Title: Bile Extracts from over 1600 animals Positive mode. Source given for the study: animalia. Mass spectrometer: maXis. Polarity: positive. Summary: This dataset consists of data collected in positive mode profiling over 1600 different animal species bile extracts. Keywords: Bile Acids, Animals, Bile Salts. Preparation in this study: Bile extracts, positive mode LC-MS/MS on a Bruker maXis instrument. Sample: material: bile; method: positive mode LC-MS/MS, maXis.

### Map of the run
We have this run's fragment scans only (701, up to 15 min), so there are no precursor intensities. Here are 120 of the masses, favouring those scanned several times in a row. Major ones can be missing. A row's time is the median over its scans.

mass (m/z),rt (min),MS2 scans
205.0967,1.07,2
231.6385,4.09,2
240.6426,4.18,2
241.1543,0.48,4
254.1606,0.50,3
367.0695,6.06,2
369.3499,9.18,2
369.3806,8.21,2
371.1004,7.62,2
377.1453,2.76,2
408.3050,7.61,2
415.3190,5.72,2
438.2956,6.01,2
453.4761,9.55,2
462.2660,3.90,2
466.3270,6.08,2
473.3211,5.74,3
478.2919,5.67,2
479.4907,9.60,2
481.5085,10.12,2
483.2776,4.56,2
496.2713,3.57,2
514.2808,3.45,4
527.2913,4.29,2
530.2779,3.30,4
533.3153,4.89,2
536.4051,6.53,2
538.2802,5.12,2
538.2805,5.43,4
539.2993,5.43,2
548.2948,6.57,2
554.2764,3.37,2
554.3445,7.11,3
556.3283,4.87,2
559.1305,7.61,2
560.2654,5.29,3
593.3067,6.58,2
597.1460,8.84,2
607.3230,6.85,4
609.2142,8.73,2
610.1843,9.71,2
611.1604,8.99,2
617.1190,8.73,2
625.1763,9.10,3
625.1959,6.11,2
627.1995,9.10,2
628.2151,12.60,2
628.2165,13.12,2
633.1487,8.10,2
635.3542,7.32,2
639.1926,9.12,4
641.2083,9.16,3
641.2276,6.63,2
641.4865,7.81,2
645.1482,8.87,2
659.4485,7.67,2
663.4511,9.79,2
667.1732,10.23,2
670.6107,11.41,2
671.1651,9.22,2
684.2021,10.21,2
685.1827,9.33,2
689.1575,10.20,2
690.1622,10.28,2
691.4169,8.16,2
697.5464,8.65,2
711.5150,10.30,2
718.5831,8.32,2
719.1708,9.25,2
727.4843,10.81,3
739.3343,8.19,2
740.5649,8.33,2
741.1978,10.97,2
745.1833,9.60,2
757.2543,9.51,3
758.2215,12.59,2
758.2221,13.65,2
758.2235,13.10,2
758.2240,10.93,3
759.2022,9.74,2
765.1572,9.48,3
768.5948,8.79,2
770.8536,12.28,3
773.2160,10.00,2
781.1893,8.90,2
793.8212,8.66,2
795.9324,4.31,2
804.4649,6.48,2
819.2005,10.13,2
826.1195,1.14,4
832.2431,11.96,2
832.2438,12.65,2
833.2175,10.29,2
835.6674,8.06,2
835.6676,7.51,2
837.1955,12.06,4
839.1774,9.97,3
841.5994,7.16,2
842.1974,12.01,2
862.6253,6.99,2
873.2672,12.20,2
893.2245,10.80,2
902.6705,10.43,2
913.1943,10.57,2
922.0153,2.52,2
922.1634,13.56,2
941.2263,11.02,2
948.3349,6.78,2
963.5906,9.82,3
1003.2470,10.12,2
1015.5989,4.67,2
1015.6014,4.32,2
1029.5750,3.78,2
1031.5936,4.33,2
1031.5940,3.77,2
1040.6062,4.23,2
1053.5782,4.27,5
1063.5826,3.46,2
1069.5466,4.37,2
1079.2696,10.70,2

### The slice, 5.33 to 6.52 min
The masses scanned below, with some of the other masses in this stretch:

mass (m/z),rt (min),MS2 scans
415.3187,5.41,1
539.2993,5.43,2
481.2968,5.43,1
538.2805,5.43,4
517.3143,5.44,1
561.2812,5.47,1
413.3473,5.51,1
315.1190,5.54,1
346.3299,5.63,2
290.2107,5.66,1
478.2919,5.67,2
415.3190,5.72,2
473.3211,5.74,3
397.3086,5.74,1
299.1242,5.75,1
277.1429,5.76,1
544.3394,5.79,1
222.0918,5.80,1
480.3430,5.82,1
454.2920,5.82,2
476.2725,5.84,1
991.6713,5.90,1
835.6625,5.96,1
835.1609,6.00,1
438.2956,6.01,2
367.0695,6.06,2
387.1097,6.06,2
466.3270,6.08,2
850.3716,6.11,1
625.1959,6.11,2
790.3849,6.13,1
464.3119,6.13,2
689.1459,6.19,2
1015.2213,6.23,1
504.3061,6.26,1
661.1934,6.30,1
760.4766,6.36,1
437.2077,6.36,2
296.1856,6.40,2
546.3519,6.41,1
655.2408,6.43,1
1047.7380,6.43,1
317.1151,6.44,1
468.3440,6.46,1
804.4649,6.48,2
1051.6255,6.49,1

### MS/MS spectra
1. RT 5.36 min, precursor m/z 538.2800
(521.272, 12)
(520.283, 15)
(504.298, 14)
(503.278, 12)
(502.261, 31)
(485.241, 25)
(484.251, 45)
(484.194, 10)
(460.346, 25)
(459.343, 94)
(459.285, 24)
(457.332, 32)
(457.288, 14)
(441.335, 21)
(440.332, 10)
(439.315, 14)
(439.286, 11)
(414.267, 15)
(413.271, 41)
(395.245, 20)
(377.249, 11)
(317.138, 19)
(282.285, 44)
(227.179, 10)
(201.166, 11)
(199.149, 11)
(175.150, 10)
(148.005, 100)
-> The ion is C26H45NNaO7S+. Estimated probability 0.94. Likely class: Steroids and steroid derivatives.

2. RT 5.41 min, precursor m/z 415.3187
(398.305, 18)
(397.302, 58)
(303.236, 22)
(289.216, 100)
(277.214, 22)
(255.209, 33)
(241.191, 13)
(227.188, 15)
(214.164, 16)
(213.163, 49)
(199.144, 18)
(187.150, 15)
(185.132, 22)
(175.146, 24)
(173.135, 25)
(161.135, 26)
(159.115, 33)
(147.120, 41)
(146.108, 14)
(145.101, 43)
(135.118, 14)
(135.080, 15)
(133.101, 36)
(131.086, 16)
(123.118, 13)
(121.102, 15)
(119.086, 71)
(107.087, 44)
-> Assigned product ions: 289.216 C19H29O2+, 119.086 C9H11+. The ion is C27H43O3+. Estimated probability 0.98. Likely class: Steroids and steroid derivatives.

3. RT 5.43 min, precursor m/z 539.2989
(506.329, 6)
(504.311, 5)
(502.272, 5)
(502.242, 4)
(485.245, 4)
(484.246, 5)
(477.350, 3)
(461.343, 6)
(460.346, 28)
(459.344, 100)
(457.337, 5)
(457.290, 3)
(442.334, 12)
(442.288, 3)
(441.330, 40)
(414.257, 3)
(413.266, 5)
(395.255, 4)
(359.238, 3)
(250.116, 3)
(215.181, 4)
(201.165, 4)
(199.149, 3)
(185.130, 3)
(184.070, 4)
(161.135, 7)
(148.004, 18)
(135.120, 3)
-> Neutral losses: SO3 to 459.344. Assigned ions: 459.344 C27H48NaO4+, 441.330 C27H46NaO3+. Ion C27H48NaO7S+, likely [M+Na]+ of C27H48O7S; structure open. Estimated probability 0.81. Likely class: Steroids and steroid derivatives.

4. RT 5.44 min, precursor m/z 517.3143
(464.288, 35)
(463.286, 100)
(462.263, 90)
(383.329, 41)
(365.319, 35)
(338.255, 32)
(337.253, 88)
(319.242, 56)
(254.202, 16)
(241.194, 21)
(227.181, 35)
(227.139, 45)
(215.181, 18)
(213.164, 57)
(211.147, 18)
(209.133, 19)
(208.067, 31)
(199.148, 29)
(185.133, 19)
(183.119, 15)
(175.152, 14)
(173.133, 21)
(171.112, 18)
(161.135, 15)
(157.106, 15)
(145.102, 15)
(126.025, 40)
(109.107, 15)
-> Comes out with scan 3, and the two masses fit one molecule, C27H48O7S, as [M+Na]+ there and [M+H]+ here. The ion is then C27H49O7S+.

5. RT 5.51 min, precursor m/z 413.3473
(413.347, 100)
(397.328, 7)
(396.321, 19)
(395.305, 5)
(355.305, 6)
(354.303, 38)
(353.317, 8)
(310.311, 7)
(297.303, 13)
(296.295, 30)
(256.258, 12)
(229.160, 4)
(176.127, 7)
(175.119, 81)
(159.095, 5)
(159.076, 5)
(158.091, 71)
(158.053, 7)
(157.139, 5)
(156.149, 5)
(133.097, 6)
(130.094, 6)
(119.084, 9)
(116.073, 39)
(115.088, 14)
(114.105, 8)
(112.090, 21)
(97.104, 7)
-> Neutral losses: NH3 to 396.321. Fragments: 396.321 C22H42N3O3+, 354.303 C21H40NO3+, 296.295 C19H38NO+, 175.119 C6H15N4O2+, 158.091 C6H12N3O2+, 115.088 C5H11N2O+. Tentatively C16:0 N-Acyl Arginine, CCCCCCCCCCCCCCCC(=O)NC(CCCN=C(N)N)C(=O)O or a related isomer (C22H44N4O3, [M+H]+). Estimated probability 0.68. Likely class: Carboxylic acids and derivatives.

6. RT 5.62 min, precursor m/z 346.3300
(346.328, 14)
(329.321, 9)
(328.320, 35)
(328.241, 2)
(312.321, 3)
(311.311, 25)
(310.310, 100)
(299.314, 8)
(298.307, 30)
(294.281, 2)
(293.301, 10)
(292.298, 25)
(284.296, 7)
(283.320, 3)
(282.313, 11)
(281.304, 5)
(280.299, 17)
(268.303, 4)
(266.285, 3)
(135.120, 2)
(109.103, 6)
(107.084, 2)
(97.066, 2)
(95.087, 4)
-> Assigned product ions: 328.320 C20H42NO2+, 310.310 C20H40NO+, 298.307 C19H40NO+, 292.298 C20H38N+, 282.313 C19H40N+, 280.299 C19H38N+. Ion C20H44NO3+, likely [M+H]+ of C20H43NO3; structure open. Estimated probability 0.99.

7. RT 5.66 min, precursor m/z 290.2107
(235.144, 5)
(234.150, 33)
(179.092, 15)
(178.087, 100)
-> Assigned ions: 234.150 C14H20NO2+, 178.087 C10H12NO2+. The ion is C18H28NO2+. Estimated probability 0.98.

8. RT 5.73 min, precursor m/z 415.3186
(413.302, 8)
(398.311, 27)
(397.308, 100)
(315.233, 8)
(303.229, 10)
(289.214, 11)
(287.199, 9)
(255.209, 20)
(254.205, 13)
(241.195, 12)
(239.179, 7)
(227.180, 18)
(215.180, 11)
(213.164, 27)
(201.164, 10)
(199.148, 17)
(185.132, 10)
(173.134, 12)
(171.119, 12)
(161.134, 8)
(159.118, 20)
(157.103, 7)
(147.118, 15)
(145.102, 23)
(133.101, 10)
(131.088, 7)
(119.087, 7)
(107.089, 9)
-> Fragments: 397.308 C27H41O2+, 213.164 C16H21+. Putatively trihydroxycholestanoic acid (C27H46O5, [M+H-2H2O]+): CC(CCCC(C)C1CCC2C3C(O)CC4CC(O)CCC4(C)C3CC(O)C12C)C(=O)O. Compound class: Lipids and lipid-like molecules > Steroids and steroid derivatives.

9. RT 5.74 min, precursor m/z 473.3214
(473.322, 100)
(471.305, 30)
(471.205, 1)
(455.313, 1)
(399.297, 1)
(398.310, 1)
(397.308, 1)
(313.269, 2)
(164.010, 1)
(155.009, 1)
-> Ion C27H46NaO5+, likely [M+Na]+ of C27H46O5; structure open.

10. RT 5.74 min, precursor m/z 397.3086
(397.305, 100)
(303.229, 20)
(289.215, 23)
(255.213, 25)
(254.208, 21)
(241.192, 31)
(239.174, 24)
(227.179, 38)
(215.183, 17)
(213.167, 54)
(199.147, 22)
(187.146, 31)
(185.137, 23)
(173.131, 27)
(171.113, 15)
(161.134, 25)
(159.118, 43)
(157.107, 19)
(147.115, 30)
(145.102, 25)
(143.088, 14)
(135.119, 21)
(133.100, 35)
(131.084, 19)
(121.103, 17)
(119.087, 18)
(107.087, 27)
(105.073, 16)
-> Assigned ions: 241.192 C18H25+, 227.179 C17H23+, 187.146 C14H19+, 159.118 C12H15+, 147.115 C11H15+, 133.100 C10H13+. The ion is C27H41O2+. Estimated probability 0.99. Likely class: Steroids and steroid derivatives.

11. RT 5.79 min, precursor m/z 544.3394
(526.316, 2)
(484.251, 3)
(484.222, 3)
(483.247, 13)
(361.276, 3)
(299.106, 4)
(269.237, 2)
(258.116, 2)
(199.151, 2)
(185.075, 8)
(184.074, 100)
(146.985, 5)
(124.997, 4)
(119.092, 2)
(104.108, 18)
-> Fragments: 146.985 C4H4O4P+, 104.108 C5H14NO+. Ion C28H51NO7P+, likely [M+H]+ of C28H50NO7P; structure open. Estimated probability 0.91. Likely class: Glycerophospholipids.

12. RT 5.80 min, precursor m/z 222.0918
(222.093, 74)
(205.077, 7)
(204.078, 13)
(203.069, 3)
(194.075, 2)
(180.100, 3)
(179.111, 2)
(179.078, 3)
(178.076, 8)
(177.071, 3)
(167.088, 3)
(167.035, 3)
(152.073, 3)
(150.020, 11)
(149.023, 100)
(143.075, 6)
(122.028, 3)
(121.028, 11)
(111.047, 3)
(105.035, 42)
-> The ion is C15H12NO+. A better scan would help confirm this.

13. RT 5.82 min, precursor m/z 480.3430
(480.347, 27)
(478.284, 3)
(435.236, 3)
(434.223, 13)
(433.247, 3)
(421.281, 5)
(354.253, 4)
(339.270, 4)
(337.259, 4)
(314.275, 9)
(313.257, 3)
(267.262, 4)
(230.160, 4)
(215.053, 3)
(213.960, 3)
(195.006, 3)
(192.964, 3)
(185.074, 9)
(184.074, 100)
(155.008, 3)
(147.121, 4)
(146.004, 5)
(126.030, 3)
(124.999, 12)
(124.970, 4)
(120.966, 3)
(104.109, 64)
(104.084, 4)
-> The ion is C24H51NO6P+.

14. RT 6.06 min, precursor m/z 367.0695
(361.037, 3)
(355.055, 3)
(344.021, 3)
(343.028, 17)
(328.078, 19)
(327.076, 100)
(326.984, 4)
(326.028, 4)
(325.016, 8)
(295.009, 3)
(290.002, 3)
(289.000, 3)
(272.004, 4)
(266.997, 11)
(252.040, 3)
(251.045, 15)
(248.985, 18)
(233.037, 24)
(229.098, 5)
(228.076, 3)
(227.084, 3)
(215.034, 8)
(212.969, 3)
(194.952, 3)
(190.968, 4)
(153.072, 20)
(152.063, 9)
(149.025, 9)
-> Likely metal adduct ion. Estimated probability 0.56.

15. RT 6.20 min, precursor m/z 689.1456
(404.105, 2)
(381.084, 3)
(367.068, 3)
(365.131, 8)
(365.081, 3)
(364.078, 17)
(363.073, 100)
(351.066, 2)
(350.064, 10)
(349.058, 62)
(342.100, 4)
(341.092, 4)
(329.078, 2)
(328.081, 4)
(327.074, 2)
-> Candidate ion formulas, none certain: C33H30NaO15+ 0.12.

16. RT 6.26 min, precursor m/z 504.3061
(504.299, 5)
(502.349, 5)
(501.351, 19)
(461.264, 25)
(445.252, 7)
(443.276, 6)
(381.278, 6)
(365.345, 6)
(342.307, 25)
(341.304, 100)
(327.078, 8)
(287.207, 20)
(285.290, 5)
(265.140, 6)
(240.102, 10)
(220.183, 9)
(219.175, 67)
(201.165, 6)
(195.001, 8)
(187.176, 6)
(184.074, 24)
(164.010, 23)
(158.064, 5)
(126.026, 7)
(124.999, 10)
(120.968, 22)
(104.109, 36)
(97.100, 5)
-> Tentatively the lipid LPE 18:0 (C23H48NO7P, [M+Na]+). A better scan would help confirm this. Estimated probability 0.62.

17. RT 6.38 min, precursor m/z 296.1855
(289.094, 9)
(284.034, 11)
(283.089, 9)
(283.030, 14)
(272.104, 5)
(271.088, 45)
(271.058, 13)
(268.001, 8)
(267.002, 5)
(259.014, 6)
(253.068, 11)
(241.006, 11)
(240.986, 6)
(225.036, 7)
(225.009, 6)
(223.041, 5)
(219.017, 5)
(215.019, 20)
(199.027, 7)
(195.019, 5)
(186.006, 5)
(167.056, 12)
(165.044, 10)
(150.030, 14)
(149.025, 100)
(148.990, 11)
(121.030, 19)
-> The ion is C16H26NO4+. This ion alone may not settle the call. Some main peaks are unassigned, so the spectrum may be mixed.

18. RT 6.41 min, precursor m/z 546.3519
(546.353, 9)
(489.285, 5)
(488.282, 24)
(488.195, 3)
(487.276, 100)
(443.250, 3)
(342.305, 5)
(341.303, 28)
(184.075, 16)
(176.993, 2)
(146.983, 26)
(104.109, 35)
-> Peaks explained: 487.276 C23H45NaO7P+, 104.109 C5H14NO+. [M+Na]+ of LPC 18:0, C26H54NO7P; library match, given at the level the spectrum supports. The spectrum gives chain length, not branching or attachment site. (lysophosphatidylcholine)

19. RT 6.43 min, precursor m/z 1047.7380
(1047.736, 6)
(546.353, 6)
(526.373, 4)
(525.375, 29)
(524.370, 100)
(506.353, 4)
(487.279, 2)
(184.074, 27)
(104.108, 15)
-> Appears at about the same time as scan 18, and together they fit one molecule, C26H54NO7P, as [M+Na]+ there and [2M+H]+ here. So this ion is probably C52H109N2O14P2+.

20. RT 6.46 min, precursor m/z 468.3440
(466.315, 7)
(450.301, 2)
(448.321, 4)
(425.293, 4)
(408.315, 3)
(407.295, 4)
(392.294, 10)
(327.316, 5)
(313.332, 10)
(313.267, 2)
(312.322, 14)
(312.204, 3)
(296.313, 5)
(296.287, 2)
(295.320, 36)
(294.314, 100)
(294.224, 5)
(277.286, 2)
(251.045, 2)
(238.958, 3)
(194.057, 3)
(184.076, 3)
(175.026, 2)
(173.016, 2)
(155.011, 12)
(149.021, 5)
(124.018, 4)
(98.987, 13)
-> Peaks explained: 392.294 C20H43NO4P+, 294.314 C20H40N+. Likely the lipid LPE O-18:0 (C23H50NO6P, [M+H]+). Estimated probability 0.85.

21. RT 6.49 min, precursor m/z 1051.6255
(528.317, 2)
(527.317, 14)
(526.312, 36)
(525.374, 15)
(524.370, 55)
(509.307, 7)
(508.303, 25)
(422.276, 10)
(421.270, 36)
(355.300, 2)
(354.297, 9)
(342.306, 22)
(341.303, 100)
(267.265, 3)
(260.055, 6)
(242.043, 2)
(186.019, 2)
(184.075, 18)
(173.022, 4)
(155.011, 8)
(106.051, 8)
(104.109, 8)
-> Tentative composition C48H97N2O18P2+. Estimated probability 0.78.

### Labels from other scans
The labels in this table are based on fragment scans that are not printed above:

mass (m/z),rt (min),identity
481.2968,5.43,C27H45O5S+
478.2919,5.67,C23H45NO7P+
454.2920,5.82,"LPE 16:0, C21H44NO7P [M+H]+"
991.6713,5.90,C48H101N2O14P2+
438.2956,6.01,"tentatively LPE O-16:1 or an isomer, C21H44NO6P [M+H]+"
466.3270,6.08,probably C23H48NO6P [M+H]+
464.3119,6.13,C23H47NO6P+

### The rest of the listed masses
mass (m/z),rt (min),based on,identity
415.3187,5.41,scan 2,C27H43O3+
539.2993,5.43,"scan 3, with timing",probably [M+Na]+ of the molecule that gives 517.3143 (C27H48O7S)
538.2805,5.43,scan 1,C26H45NNaO7S+
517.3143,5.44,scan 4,probably C27H48O7S [M+H]+
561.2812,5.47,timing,probably [M+2Na-H]+ of the molecule that gives 517.3143 (C27H48O7S)
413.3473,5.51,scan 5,"tentatively C16:0 N-Acyl Arginine or an isomer, C22H44N4O3 [M+H]+"
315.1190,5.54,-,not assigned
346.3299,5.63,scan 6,probably C20H43NO3 [M+H]+
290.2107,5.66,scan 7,C18H28NO2+
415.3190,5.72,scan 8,"putatively trihydroxycholestanoic acid, C27H46O5 [M+H-2H2O]+"
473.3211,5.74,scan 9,probably C27H46O5 [M+Na]+
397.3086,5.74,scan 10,C27H41O2+
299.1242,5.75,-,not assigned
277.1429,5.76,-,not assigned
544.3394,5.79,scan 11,probably C28H50NO7P [M+H]+
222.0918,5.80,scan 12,probably C15H12NO+
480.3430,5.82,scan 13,probably C24H51NO6P+
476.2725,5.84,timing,probably [M+Na]+ of the molecule that gives 454.2920 (LPE 16:0)
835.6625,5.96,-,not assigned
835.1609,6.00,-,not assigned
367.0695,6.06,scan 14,probably a metal adduct ion
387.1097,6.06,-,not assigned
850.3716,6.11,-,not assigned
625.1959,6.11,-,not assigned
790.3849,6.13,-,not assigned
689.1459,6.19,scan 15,not assigned
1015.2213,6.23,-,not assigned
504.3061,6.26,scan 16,"tentatively LPE 18:0, C23H48NO7P [M+Na]+"
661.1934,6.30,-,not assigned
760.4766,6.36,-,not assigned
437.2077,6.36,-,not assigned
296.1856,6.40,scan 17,probably C16H26NO4+ (the spectrum may be mixed)
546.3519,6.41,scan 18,"putatively LPC 18:0, C26H54NO7P [M+Na]+"
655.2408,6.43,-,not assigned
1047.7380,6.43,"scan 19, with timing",probably [2M+H]+ of the molecule that gives 546.3519 (putatively LPC 18:0)
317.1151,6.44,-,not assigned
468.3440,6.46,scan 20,"likely LPE O-18:0, C23H50NO6P [M+H]+"
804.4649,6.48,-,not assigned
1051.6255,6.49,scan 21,tentatively C48H97N2O18P2+

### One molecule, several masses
- At 5.44 min, 3 masses probably come from one molecule, C27H48O7S: 517.3143 [M+H]+, 539.2993 [M+Na]+ and 561.2812 [M+2Na-H]+.
- At 5.82 min, 2 masses probably come from one molecule, LPE 16:0 (C21H44NO7P): 454.2920 [M+H]+ and 476.2725 [M+Na]+.
- At 6.41 min, 2 masses probably come from one molecule, putatively LPC 18:0 (C26H54NO7P): 546.3519 [M+Na]+ and 1047.7380 [2M+H]+.